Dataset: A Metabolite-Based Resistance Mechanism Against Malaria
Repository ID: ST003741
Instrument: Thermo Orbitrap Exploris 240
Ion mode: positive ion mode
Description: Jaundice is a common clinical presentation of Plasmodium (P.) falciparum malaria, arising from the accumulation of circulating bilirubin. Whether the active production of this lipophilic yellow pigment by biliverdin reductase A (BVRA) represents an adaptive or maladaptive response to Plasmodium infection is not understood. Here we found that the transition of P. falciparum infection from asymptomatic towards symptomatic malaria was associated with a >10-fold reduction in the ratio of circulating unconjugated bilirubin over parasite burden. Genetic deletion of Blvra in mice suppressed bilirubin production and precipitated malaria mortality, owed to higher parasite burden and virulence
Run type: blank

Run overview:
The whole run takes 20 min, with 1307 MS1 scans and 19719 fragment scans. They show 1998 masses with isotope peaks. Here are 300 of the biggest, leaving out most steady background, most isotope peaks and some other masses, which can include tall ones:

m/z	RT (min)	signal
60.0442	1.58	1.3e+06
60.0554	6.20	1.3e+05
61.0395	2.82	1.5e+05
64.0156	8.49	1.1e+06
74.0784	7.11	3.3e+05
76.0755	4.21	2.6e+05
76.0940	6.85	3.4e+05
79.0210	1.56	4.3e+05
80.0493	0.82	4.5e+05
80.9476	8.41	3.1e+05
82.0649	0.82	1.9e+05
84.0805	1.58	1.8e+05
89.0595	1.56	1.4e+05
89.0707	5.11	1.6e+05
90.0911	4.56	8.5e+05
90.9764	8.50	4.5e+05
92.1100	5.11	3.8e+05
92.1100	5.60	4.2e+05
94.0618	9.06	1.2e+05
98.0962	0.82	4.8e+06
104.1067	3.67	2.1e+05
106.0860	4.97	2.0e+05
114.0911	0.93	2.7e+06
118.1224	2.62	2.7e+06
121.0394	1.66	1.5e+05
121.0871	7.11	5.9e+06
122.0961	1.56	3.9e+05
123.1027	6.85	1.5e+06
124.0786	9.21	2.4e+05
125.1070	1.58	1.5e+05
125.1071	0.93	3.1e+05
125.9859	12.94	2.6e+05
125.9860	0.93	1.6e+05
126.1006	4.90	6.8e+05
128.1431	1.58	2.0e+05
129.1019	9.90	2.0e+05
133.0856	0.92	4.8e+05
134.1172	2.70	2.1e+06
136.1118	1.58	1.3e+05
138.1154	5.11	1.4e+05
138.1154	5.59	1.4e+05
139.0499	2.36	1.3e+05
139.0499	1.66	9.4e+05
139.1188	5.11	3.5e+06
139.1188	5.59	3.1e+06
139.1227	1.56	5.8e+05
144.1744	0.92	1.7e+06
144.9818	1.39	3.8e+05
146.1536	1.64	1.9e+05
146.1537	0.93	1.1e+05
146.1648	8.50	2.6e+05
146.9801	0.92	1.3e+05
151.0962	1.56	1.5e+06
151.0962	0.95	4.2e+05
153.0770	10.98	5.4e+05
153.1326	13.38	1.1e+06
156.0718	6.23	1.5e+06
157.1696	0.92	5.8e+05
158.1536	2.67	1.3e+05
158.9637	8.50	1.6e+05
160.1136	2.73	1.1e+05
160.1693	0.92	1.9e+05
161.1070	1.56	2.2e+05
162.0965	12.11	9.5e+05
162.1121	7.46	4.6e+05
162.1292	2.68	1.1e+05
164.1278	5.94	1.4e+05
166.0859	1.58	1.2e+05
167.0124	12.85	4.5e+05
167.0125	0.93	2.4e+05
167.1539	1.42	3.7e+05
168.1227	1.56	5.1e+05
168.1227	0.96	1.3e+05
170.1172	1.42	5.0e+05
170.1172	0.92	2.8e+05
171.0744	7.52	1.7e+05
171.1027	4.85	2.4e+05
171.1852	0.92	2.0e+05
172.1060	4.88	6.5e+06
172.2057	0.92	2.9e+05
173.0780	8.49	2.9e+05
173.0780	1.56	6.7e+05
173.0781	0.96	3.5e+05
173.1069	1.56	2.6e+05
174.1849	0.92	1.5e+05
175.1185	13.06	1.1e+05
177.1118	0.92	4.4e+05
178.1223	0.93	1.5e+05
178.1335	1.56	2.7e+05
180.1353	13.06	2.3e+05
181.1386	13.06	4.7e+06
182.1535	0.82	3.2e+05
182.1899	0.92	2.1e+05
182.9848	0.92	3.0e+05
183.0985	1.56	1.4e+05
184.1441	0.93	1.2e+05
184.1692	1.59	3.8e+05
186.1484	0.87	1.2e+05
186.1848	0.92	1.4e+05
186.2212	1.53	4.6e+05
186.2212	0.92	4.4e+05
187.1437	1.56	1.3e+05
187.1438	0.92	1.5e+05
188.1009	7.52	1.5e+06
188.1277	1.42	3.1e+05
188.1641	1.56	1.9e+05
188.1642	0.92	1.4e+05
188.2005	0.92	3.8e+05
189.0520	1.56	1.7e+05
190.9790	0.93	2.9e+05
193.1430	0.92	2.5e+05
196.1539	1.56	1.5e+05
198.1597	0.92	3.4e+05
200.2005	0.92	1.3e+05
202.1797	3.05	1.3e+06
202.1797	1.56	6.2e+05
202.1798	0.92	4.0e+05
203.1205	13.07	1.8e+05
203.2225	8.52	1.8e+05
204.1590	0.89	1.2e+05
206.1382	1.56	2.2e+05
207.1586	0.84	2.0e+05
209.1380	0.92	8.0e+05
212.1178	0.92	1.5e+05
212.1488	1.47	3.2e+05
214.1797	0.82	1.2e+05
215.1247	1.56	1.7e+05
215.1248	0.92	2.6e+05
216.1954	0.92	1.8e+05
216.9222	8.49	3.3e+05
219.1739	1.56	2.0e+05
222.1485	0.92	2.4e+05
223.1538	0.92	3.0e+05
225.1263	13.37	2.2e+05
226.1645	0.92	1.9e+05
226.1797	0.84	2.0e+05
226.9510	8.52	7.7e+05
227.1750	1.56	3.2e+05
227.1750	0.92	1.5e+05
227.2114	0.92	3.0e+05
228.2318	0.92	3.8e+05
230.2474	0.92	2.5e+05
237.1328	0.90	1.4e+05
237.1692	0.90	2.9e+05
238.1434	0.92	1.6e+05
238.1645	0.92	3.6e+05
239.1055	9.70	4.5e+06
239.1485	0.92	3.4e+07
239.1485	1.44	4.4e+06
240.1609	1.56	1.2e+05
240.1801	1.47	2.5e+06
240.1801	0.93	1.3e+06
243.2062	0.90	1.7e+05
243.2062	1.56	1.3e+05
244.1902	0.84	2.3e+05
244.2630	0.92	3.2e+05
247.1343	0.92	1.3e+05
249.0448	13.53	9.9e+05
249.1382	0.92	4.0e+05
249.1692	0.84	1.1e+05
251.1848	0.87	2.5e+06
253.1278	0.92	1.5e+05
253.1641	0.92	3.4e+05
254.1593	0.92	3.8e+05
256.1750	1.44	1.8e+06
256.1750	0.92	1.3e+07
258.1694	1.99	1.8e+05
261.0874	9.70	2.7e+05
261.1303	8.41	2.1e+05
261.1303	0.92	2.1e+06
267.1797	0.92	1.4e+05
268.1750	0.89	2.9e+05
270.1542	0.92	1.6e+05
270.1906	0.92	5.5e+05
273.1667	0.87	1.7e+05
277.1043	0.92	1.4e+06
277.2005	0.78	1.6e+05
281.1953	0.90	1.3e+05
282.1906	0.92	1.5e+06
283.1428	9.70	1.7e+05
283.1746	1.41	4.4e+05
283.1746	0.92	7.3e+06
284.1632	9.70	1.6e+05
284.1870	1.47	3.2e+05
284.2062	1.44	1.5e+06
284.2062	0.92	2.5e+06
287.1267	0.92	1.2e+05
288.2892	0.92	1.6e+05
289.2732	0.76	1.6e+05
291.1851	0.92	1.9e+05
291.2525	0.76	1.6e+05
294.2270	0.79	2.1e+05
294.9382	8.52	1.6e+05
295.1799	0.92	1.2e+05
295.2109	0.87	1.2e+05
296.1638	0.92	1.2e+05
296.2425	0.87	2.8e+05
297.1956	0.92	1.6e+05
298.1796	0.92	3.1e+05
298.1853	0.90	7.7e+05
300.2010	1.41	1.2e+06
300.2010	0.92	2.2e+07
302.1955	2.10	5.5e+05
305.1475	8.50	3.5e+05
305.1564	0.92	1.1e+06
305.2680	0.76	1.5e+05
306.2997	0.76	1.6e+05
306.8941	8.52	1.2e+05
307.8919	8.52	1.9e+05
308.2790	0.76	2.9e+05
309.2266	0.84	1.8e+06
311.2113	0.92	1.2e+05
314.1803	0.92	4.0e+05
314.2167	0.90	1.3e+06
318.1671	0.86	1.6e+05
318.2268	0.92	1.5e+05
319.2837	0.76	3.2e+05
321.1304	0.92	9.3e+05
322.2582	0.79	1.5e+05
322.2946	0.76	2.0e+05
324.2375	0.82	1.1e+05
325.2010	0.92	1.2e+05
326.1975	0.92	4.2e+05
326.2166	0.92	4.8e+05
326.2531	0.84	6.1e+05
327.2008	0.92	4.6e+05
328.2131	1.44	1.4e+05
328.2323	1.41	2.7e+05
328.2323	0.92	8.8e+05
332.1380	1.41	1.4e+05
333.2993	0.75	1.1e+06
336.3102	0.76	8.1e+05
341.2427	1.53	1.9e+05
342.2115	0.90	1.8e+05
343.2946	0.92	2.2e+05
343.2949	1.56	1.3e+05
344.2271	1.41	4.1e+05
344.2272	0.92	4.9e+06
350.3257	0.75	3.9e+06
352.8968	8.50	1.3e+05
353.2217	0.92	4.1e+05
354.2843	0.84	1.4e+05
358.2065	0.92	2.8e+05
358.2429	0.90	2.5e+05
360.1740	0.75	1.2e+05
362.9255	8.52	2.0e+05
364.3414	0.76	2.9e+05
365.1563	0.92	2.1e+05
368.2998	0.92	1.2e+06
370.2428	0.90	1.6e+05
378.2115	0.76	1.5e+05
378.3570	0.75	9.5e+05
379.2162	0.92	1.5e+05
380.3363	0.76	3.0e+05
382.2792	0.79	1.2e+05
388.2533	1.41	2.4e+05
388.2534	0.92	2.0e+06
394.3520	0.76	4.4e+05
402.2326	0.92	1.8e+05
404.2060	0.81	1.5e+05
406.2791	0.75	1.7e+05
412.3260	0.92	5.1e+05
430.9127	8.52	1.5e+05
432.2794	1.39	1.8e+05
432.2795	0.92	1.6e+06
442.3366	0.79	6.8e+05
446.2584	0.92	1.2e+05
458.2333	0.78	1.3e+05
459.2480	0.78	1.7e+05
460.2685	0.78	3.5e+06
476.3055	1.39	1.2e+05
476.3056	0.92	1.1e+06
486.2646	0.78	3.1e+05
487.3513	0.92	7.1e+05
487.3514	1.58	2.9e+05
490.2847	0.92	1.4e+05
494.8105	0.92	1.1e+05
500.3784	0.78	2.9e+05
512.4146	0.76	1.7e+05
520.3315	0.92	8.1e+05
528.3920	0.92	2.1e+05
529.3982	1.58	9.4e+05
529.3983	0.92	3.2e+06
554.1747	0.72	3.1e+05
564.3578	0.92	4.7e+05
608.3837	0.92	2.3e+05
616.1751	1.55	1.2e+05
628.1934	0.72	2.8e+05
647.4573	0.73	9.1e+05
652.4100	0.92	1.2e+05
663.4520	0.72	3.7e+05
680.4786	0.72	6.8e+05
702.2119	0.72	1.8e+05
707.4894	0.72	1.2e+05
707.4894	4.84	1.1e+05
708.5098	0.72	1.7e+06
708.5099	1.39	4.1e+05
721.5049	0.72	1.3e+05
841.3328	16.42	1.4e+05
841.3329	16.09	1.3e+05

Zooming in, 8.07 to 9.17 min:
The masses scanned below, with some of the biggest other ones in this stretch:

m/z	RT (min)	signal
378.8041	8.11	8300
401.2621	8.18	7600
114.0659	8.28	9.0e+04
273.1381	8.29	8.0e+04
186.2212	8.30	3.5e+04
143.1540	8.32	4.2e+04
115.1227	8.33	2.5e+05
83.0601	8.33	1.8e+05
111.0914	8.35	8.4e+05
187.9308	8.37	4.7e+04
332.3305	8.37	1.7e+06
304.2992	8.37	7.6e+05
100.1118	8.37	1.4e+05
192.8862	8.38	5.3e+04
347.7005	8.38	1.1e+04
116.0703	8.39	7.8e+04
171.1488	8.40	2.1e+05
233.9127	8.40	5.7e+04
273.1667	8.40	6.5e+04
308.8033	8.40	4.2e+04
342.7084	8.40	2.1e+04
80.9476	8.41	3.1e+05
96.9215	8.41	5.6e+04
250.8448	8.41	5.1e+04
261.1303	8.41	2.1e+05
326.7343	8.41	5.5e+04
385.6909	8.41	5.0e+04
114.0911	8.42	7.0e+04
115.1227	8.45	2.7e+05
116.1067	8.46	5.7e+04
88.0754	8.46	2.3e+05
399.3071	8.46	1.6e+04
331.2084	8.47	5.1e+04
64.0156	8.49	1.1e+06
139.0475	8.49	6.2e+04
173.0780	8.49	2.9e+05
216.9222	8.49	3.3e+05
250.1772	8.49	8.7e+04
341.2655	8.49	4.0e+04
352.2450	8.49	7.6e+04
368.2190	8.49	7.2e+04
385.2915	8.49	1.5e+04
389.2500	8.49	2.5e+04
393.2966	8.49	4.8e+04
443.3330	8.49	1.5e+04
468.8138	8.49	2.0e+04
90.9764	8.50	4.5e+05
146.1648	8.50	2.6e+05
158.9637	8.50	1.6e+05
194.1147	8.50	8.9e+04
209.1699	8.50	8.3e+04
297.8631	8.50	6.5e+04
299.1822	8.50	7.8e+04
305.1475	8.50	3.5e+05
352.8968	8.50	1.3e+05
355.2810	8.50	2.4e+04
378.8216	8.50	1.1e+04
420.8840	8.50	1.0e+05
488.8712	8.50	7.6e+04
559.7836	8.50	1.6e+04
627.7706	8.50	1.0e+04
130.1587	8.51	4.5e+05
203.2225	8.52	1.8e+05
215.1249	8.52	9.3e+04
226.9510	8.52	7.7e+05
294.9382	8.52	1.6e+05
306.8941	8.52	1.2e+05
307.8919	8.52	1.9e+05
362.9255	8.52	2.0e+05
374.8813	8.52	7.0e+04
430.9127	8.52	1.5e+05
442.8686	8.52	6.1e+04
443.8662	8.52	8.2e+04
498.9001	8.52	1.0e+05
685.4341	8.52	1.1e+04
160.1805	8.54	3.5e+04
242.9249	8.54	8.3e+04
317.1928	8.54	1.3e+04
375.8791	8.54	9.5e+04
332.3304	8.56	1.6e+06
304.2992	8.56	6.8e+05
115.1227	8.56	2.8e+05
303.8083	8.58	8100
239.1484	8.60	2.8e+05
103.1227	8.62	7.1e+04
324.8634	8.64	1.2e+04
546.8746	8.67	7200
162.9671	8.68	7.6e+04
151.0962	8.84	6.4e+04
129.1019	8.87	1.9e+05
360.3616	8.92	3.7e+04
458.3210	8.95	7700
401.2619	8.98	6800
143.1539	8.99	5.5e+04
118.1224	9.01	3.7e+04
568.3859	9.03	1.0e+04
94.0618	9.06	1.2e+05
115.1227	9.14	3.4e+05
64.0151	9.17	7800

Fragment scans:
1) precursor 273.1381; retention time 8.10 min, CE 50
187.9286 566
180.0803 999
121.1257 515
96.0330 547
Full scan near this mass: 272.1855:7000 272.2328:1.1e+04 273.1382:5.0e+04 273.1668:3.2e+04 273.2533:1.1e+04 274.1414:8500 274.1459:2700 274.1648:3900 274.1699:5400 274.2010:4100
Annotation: Tentative composition C19H17N2+. A better scan would help confirm this. Some main peaks are unassigned, so the spectrum may be mixed.

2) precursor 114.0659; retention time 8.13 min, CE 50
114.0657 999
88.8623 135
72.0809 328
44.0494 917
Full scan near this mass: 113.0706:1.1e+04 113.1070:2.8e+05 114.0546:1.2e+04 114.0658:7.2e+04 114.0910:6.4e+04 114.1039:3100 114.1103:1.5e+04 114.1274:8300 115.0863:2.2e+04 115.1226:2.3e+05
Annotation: C4H8N3O+; most likely C4H7N3O as [M+H]+. No structure assigned. The spectrum may be mixed.
Ranked candidates for C4H7N3O [M+H]+: Creatinine, CN1CC(=O)NC1=N (26%) | something else (74%)

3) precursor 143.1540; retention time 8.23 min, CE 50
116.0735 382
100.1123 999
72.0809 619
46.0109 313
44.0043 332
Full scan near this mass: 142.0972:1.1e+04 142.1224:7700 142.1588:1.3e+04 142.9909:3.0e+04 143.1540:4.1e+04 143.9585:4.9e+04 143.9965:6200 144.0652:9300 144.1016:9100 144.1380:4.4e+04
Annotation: Assigned product ions: 100.1123 C6H14N+, 72.0809 C4H10N+. Ion formula C8H19N2+; adduct and structure open.

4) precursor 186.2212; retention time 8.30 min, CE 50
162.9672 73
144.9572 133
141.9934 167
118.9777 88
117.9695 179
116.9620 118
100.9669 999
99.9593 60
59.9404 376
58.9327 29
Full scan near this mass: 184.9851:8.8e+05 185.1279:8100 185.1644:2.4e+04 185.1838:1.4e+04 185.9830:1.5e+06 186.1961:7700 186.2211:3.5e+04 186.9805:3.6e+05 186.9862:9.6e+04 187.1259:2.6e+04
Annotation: Tentative composition C12H28N+. This spectrum alone may not be enough to confirm it. Some main peaks are unassigned, so the spectrum may be mixed. The spectrum may be mixed.

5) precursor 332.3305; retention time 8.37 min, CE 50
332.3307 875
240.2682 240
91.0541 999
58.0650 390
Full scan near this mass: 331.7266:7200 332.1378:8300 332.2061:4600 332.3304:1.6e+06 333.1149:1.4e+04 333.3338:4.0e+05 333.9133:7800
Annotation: Fragments: 240.2682 C16H34N+, 91.0541 C7H7+, 58.0650 C3H8N+. Ion formula C23H42N+; adduct and structure open. Class: Benzene and substituted derivatives.

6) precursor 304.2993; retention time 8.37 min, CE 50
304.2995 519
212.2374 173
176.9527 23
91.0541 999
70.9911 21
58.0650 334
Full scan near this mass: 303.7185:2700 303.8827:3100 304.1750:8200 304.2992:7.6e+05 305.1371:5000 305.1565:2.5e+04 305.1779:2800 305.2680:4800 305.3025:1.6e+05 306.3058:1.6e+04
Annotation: Ion formula C21H38N+; adduct and structure open. Class: Benzene and substituted derivatives.

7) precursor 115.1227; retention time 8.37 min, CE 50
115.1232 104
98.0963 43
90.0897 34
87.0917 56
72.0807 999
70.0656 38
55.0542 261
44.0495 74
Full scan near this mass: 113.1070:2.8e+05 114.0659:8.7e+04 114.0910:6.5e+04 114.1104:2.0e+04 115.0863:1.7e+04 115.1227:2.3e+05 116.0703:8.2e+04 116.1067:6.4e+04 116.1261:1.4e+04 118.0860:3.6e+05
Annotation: Assigned product ions: 72.0807 C4H10N+, 55.0542 C4H7+. C6H15N2+; most likely C6H14N2 as [M+H]+. No structure assigned.
Ranked candidates for C6H14N2 [M+H]+: 2,4,5-trimethylimidazolidine, CC1NC(C)C(C)N1 (5%) | 2-methyl-1,3-diazepane, CC1NCCCCN1 (4%) | N'-ethenylbutane-1,4-diamine, C=CNCCCCN (4%) | 2-(aziridin-1-yl)-2-methylpropan-1-amine, CC(C)(CN)N1CC1 (3%) | something else (84%)

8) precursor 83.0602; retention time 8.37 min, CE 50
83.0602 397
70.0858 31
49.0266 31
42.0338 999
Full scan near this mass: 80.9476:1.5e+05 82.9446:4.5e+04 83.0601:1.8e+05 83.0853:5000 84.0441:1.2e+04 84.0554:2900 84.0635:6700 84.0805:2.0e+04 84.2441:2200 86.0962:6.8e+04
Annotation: Ion formula C4H7N2+; adduct and structure open.

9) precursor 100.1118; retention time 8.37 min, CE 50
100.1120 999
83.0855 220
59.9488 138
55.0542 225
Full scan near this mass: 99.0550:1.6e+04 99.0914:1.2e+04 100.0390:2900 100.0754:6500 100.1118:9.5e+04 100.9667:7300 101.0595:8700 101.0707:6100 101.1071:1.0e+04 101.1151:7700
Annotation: Ion formula C6H14N+; adduct and structure open.

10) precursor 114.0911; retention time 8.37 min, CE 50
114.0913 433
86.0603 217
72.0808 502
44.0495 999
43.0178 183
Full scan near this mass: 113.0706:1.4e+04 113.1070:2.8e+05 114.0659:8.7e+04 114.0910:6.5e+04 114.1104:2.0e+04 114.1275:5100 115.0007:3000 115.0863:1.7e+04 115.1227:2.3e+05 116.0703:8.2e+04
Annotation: Ion formula C6H12NO+; adduct and structure open.

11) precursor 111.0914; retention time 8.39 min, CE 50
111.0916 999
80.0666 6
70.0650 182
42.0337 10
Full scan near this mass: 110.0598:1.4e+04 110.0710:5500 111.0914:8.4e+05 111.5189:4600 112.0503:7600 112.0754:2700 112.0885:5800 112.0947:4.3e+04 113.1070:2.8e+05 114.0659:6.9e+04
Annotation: Fragments: 70.0650 C4H8N+, 42.0337 C2H4N+. Ion formula C6H11N2+; adduct and structure open.

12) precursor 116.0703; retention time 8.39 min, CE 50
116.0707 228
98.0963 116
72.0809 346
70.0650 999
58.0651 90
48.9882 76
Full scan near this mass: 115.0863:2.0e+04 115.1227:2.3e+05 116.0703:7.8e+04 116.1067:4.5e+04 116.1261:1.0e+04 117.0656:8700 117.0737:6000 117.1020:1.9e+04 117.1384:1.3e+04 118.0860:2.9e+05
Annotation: Fragment formulas: 72.0809 C4H10N+, 70.0650 C4H8N+. Ion formula C5H10NO2+; adduct and structure open. Class: Carboxylic acids and derivatives.
Ranked candidates for C5H9NO2 [M+H]+: Proline, O=C(O)C1CCCN1 (26%) | something else (74%)

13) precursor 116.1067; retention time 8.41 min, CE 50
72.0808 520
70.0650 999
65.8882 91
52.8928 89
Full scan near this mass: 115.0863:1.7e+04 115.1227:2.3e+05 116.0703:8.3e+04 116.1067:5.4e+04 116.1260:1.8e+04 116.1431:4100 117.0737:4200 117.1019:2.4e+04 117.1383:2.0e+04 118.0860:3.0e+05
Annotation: Ion formula C6H14NO+; adduct and structure open.

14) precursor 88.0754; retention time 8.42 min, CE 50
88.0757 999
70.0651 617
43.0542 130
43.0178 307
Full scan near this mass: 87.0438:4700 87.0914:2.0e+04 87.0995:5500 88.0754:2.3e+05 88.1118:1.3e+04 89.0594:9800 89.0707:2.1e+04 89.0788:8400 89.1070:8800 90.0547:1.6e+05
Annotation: C4H10NO+; most likely C4H9NO as [M+H]+. No structure assigned.
Ranked candidates for C4H9NO [M+H]+: 3-aminobutan-2-one, CC(=O)C(C)N (19%) | something else (81%)

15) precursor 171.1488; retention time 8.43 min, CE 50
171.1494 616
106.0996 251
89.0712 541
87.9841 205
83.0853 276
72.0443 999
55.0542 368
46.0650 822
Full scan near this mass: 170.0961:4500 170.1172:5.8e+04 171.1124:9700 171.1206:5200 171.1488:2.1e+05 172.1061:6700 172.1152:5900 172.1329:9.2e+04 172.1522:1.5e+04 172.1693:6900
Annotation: Peaks explained: 89.0712 C3H9N2O+, 72.0443 C3H6NO+, 55.0542 C4H7+, 46.0650 C2H8N+. 3-Cyclohexyl-1,1-dimethylurea, CN(C)C(=O)NC1CCCCC1; C9H18N2O, [M+H]+. No standard was run. Class: Organic carbonic acids and derivatives.
Ranked candidates for C9H18N2O [M+H]+: 3-Cyclohexyl-1,1-dimethylurea, CN(C)C(=O)NC1CCCCC1 (92%) | something else (8%)

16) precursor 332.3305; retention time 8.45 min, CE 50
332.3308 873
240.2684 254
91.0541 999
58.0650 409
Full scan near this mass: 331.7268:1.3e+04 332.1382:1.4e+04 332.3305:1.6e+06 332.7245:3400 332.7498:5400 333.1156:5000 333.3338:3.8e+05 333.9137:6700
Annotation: Benzyl-dimethyl-tetradecylammonium, CCCCCCCCCCCCCC[N+](C)(C)Cc1ccccc1 or a close isomer (C23H42N, [M]+). Class: Benzene and substituted derivatives.

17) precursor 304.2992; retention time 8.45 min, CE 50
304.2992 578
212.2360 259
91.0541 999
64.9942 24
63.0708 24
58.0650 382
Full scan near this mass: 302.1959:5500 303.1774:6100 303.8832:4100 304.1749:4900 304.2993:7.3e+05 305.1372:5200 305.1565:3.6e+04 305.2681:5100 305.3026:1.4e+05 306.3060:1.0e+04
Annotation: Fragments: 91.0541 C7H7+, 58.0650 C3H8N+. Benzododecinium, CCCCCCCCCCCC[N+](C)(C)Cc1ccccc1 or a close isomer (C21H38N, [M]+). Class: Benzene and substituted derivatives.

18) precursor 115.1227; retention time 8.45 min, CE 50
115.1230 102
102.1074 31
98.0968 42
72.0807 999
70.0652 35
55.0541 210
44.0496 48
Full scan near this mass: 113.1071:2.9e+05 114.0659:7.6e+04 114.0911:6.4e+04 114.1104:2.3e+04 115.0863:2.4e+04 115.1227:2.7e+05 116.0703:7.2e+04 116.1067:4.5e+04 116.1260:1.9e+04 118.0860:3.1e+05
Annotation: Fragment formulas: 98.0968 C6H12N+, 72.0807 C4H10N+, 55.0541 C4H7+, 44.0496 C2H6N+. C6H15N2+; most likely C6H14N2 as [M+H]+. No structure assigned.
Ranked candidates for C6H14N2 [M+H]+: 2,4,5-trimethylimidazolidine, CC1NC(C)C(C)N1 (5%) | 2-methyl-1,3-diazepane, CC1NCCCCN1 (4%) | N'-ethenylbutane-1,4-diamine, C=CNCCCCN (4%) | 2-(aziridin-1-yl)-2-methylpropan-1-amine, CC(C)(CN)N1CC1 (3%) | something else (84%)

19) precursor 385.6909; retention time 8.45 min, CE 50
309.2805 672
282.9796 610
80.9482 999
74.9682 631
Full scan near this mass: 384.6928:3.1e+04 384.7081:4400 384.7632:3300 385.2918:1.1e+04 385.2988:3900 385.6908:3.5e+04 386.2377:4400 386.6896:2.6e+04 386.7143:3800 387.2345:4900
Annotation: Reads as inorganic or metal-containing ion.

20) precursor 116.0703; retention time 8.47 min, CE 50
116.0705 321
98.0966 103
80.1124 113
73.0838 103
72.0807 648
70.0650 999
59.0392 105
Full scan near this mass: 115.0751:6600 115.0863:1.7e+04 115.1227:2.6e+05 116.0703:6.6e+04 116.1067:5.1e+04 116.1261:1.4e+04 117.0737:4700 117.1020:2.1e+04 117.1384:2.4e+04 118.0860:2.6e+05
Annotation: Proline, O=C(O)C1CCCN1; C5H9NO2, [M+H]+. No standard was run. Class: Carboxylic acids and derivatives.
Ranked candidates for C5H9NO2 [M+H]+: Proline, O=C(O)C1CCCN1 (93%) | something else (7%)

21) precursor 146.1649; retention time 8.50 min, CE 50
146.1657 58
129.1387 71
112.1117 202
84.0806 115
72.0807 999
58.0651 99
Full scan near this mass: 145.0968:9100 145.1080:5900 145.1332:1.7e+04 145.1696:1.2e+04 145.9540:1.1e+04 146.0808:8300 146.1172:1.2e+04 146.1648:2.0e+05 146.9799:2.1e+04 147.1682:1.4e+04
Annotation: Fragments: 129.1387 C7H17N2+, 72.0807 C4H10N+, 58.0651 C3H8N+. Neutral formula C7H19N3 ([M+H]+); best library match spermidine, SMILES NCCCCNCCCN. Belongs to Organonitrogen compounds.

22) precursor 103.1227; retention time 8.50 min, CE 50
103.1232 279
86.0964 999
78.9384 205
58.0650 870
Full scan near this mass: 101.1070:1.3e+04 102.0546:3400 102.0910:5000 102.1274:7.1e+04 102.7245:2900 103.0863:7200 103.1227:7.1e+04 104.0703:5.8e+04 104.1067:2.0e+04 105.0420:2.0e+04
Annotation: Assigned product ions: 86.0964 C5H12N+, 58.0650 C3H8N+. C5H15N2+; most likely C5H14N2 as [M+H]+. No structure assigned. Class: Organonitrogen compounds.
Ranked candidates for C5H14N2 [M+H]+: Dimethylaminopropylamine, CN(C)CCCN (25%) | 2-methylbutane-1,1-diamine, CCC(C)C(N)N (12%) | N-Isopropylethylenediamine, CC(C)NCCN (11%) | something else (52%)

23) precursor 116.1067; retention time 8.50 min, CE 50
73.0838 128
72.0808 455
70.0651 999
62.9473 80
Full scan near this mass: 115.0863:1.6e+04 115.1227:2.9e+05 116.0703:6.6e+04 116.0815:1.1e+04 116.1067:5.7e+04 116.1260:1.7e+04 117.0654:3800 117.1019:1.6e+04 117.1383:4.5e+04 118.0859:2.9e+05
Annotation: Ion formula C6H14NO+; adduct and structure open.

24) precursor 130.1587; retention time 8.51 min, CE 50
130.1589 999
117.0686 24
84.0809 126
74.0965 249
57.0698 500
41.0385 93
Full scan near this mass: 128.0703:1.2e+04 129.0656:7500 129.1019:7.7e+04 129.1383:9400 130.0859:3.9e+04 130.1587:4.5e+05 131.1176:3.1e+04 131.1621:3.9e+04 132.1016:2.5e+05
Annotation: Ion formula C8H20N+; adduct and structure open. Class: Organonitrogen compounds.

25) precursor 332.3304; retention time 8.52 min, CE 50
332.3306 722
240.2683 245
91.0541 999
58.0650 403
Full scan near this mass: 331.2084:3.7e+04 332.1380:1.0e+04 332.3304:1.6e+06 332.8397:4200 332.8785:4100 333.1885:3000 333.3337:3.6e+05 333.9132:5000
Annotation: Ion formula C23H42N+; adduct and structure open. Class: Benzene and substituted derivatives.

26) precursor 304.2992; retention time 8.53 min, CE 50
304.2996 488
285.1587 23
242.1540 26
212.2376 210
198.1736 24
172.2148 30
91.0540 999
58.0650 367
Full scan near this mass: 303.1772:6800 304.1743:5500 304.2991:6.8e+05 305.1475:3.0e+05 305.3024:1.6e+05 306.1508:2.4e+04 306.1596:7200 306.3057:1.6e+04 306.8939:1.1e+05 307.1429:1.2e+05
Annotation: Ion formula C21H38N+; adduct and structure open. Class: Benzene and substituted derivatives.

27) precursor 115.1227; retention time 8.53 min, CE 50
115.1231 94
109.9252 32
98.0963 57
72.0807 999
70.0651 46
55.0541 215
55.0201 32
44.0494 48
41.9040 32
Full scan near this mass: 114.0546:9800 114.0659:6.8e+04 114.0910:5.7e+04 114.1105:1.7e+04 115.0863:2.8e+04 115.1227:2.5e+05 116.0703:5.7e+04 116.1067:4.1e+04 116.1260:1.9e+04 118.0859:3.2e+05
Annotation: Fragment formulas: 98.0963 C6H12N+, 72.0807 C4H10N+, 55.0541 C4H7+. C6H15N2+; most likely C6H14N2 as [M+H]+. No structure assigned.
Ranked candidates for C6H14N2 [M+H]+: 2,4,5-trimethylimidazolidine, CC1NC(C)C(C)N1 (5%) | 2-methyl-1,3-diazepane, CC1NCCCCN1 (4%) | N'-ethenylbutane-1,4-diamine, C=CNCCCCN (4%) | 2-(aziridin-1-yl)-2-methylpropan-1-amine, CC(C)(CN)N1CC1 (3%) | something else (84%)

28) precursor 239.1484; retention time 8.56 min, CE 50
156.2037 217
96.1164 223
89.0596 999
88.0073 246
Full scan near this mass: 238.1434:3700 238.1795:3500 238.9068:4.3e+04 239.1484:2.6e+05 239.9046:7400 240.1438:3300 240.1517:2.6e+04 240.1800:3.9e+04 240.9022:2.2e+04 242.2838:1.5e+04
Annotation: Ion formula C10H23O6+; adduct and structure open.
Ranked candidates for C10H22O6 [M+H]+: pentaethylene glycol, OCCOCCOCCOCCOCCO (30%) | something else (70%)

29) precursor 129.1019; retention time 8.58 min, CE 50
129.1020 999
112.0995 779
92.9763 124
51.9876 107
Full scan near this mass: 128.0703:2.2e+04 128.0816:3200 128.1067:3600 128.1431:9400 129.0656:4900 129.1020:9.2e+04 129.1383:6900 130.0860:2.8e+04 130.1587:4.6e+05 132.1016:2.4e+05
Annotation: Ion formula C6H13N2O+; adduct and structure open.

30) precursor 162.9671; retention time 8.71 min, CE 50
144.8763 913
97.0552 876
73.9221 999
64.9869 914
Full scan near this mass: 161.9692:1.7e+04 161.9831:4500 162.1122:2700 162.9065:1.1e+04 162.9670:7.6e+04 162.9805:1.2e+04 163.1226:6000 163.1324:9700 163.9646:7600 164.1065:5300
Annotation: Reads as inorganic or metal-containing ion.

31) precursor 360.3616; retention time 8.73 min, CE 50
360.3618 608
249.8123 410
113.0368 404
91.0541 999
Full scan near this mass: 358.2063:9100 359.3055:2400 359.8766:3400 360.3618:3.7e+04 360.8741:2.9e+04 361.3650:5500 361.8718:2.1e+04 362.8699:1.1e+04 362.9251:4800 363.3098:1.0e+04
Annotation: Tentative composition C25H46N+.

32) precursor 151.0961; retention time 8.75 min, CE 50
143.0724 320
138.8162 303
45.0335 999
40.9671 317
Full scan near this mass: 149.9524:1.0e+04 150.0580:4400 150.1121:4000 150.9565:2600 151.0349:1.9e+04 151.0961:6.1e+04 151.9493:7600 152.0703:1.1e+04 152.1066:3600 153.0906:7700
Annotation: Ion formula C6H15O4+; adduct and structure open.
Ranked candidates for C6H14O4 [M+H]+: Triethylene glycol, OCCOCCOCCO (25%) | 2,4-dimethoxybutane-1,3-diol, COCC(O)C(CO)OC (4%) | something else (71%)

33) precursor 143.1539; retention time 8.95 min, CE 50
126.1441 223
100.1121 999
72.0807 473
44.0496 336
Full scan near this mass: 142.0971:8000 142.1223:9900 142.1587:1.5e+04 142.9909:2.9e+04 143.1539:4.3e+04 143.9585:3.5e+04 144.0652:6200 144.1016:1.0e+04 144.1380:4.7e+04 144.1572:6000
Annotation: Ion formula C8H19N2+; adduct and structure open.

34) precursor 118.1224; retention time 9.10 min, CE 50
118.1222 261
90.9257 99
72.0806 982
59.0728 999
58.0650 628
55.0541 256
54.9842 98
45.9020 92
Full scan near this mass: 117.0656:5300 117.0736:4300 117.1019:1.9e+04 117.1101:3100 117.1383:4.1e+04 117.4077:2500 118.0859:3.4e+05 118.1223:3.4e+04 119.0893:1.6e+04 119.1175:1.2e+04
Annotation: Assigned ions: 72.0806 C4H10N+, 58.0650 C3H8N+, 55.0541 C4H7+. Ion formula C6H16NO+; adduct and structure open. Class: Organonitrogen compounds.
Ranked candidates for C6H16NO [M]+: 2-methylcholine, CC(O)C[N+](C)(C)C (10%) | something else (90%)

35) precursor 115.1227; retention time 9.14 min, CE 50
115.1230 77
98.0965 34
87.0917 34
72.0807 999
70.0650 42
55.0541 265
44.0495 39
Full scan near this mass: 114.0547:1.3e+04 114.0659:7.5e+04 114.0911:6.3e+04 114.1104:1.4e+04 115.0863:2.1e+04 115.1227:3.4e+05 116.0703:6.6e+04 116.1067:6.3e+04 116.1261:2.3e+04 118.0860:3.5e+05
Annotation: C6H15N2+; most likely C6H14N2 as [M+H]+. No structure assigned.
Ranked candidates for C6H14N2 [M+H]+: 2,4,5-trimethylimidazolidine, CC1NC(C)C(C)N1 (5%) | 2-methyl-1,3-diazepane, CC1NCCCCN1 (4%) | N'-ethenylbutane-1,4-diamine, C=CNCCCCN (4%) | 2-(aziridin-1-yl)-2-methylpropan-1-amine, CC(C)(CN)N1CC1 (3%) | something else (84%)

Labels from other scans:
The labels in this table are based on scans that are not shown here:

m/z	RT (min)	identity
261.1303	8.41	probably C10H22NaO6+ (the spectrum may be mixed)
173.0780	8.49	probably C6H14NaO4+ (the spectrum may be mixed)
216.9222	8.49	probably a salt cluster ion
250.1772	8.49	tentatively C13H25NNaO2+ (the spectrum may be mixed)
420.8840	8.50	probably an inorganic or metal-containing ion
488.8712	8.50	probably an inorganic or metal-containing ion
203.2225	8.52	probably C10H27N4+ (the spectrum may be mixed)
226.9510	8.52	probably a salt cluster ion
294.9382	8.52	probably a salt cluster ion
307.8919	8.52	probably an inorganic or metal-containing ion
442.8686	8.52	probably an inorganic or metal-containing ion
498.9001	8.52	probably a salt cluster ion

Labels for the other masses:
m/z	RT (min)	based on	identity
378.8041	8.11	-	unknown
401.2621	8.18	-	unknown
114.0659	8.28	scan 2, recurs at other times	probably C4H7N3O [M+H]+ (the spectrum may be mixed) (perhaps background, or a peak's tail)
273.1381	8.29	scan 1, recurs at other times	tentatively C19H17N2+ (the spectrum may be mixed) (perhaps background, or a peak's tail)
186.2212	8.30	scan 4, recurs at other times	tentatively C12H28N+ (the spectrum may be mixed) (perhaps background, or a peak's tail)
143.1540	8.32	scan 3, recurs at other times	C8H19N2+ (perhaps background, or a peak's tail)
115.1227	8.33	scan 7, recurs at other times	probably C6H14N2 [M+H]+ (perhaps background, or a peak's tail)
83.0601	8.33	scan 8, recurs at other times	C4H7N2+ (perhaps background, or a peak's tail)
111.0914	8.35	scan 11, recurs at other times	C6H11N2+ (perhaps background, or a peak's tail)
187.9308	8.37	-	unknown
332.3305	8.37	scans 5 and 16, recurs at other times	Benzyl-dimethyl-tetradecylammonium or an isomer, C23H42N [M]+, usually a lab contaminant (perhaps background, or a peak's tail)
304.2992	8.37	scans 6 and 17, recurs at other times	Benzododecinium or an isomer, C21H38N [M]+, usually a lab contaminant (perhaps background, or a peak's tail)
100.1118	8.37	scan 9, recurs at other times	C6H14N+ (perhaps background, or a peak's tail)
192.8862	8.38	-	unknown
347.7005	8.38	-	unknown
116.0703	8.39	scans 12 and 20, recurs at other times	Proline, C5H9NO2 [M+H]+ (perhaps background, or a peak's tail)
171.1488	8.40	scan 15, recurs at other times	3-Cyclohexyl-1,1-dimethylurea, C9H18N2O [M+H]+ (perhaps background, or a peak's tail)
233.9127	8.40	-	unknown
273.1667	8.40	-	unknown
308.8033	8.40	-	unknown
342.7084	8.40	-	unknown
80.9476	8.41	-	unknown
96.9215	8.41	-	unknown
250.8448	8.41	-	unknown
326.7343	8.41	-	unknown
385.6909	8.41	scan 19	probably an inorganic or metal-containing ion
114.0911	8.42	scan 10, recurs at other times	C6H12NO+ (perhaps background, or a peak's tail)
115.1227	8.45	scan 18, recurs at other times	probably C6H14N2 [M+H]+ (perhaps background, or a peak's tail)
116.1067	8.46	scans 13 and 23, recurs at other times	C6H14NO+ (perhaps background, or a peak's tail)
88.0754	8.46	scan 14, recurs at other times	probably C4H9NO [M+H]+ (perhaps background, or a peak's tail)
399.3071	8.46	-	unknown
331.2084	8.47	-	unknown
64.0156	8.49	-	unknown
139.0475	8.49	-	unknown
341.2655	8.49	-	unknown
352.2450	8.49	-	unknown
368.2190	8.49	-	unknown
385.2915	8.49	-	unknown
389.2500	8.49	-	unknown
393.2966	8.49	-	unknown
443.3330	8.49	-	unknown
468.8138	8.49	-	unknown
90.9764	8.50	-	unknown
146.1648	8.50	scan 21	putatively spermidine, C7H19N3 [M+H]+
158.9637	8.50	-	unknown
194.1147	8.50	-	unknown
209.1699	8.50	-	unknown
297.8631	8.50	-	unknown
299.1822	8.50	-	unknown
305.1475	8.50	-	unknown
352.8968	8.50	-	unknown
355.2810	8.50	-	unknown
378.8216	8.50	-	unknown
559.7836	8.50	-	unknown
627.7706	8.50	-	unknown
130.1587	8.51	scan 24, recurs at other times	C8H20N+ (perhaps background, or a peak's tail)
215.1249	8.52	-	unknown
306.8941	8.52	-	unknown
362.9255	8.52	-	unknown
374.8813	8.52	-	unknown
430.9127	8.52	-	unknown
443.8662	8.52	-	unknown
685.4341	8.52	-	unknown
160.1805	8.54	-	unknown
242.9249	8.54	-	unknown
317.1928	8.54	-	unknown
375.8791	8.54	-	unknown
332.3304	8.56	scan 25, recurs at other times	C23H42N+ (perhaps background, or a peak's tail)
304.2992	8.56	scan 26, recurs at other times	C21H38N+ (perhaps background, or a peak's tail)
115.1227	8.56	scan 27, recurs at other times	probably C6H14N2 [M+H]+ (perhaps background, or a peak's tail)
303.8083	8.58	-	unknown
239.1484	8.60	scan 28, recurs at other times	C10H23O6+ (perhaps background, or a peak's tail)
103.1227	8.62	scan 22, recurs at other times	probably C5H14N2 [M+H]+ (perhaps background, or a peak's tail)
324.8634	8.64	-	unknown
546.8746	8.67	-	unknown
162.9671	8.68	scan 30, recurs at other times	probably an inorganic or metal-containing ion (perhaps background, or a peak's tail)
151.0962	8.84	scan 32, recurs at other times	C6H15O4+ (perhaps background, or a peak's tail)
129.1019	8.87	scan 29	C6H13N2O+
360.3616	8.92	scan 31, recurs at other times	tentatively C25H46N+ (perhaps background, or a peak's tail)
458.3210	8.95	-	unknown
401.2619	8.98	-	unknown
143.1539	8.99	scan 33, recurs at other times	C8H19N2+ (perhaps background, or a peak's tail)
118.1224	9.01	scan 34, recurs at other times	C6H16NO+ (perhaps background, or a peak's tail)
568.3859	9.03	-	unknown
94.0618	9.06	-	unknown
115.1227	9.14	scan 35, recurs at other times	probably C6H14N2 [M+H]+ (perhaps background, or a peak's tail)
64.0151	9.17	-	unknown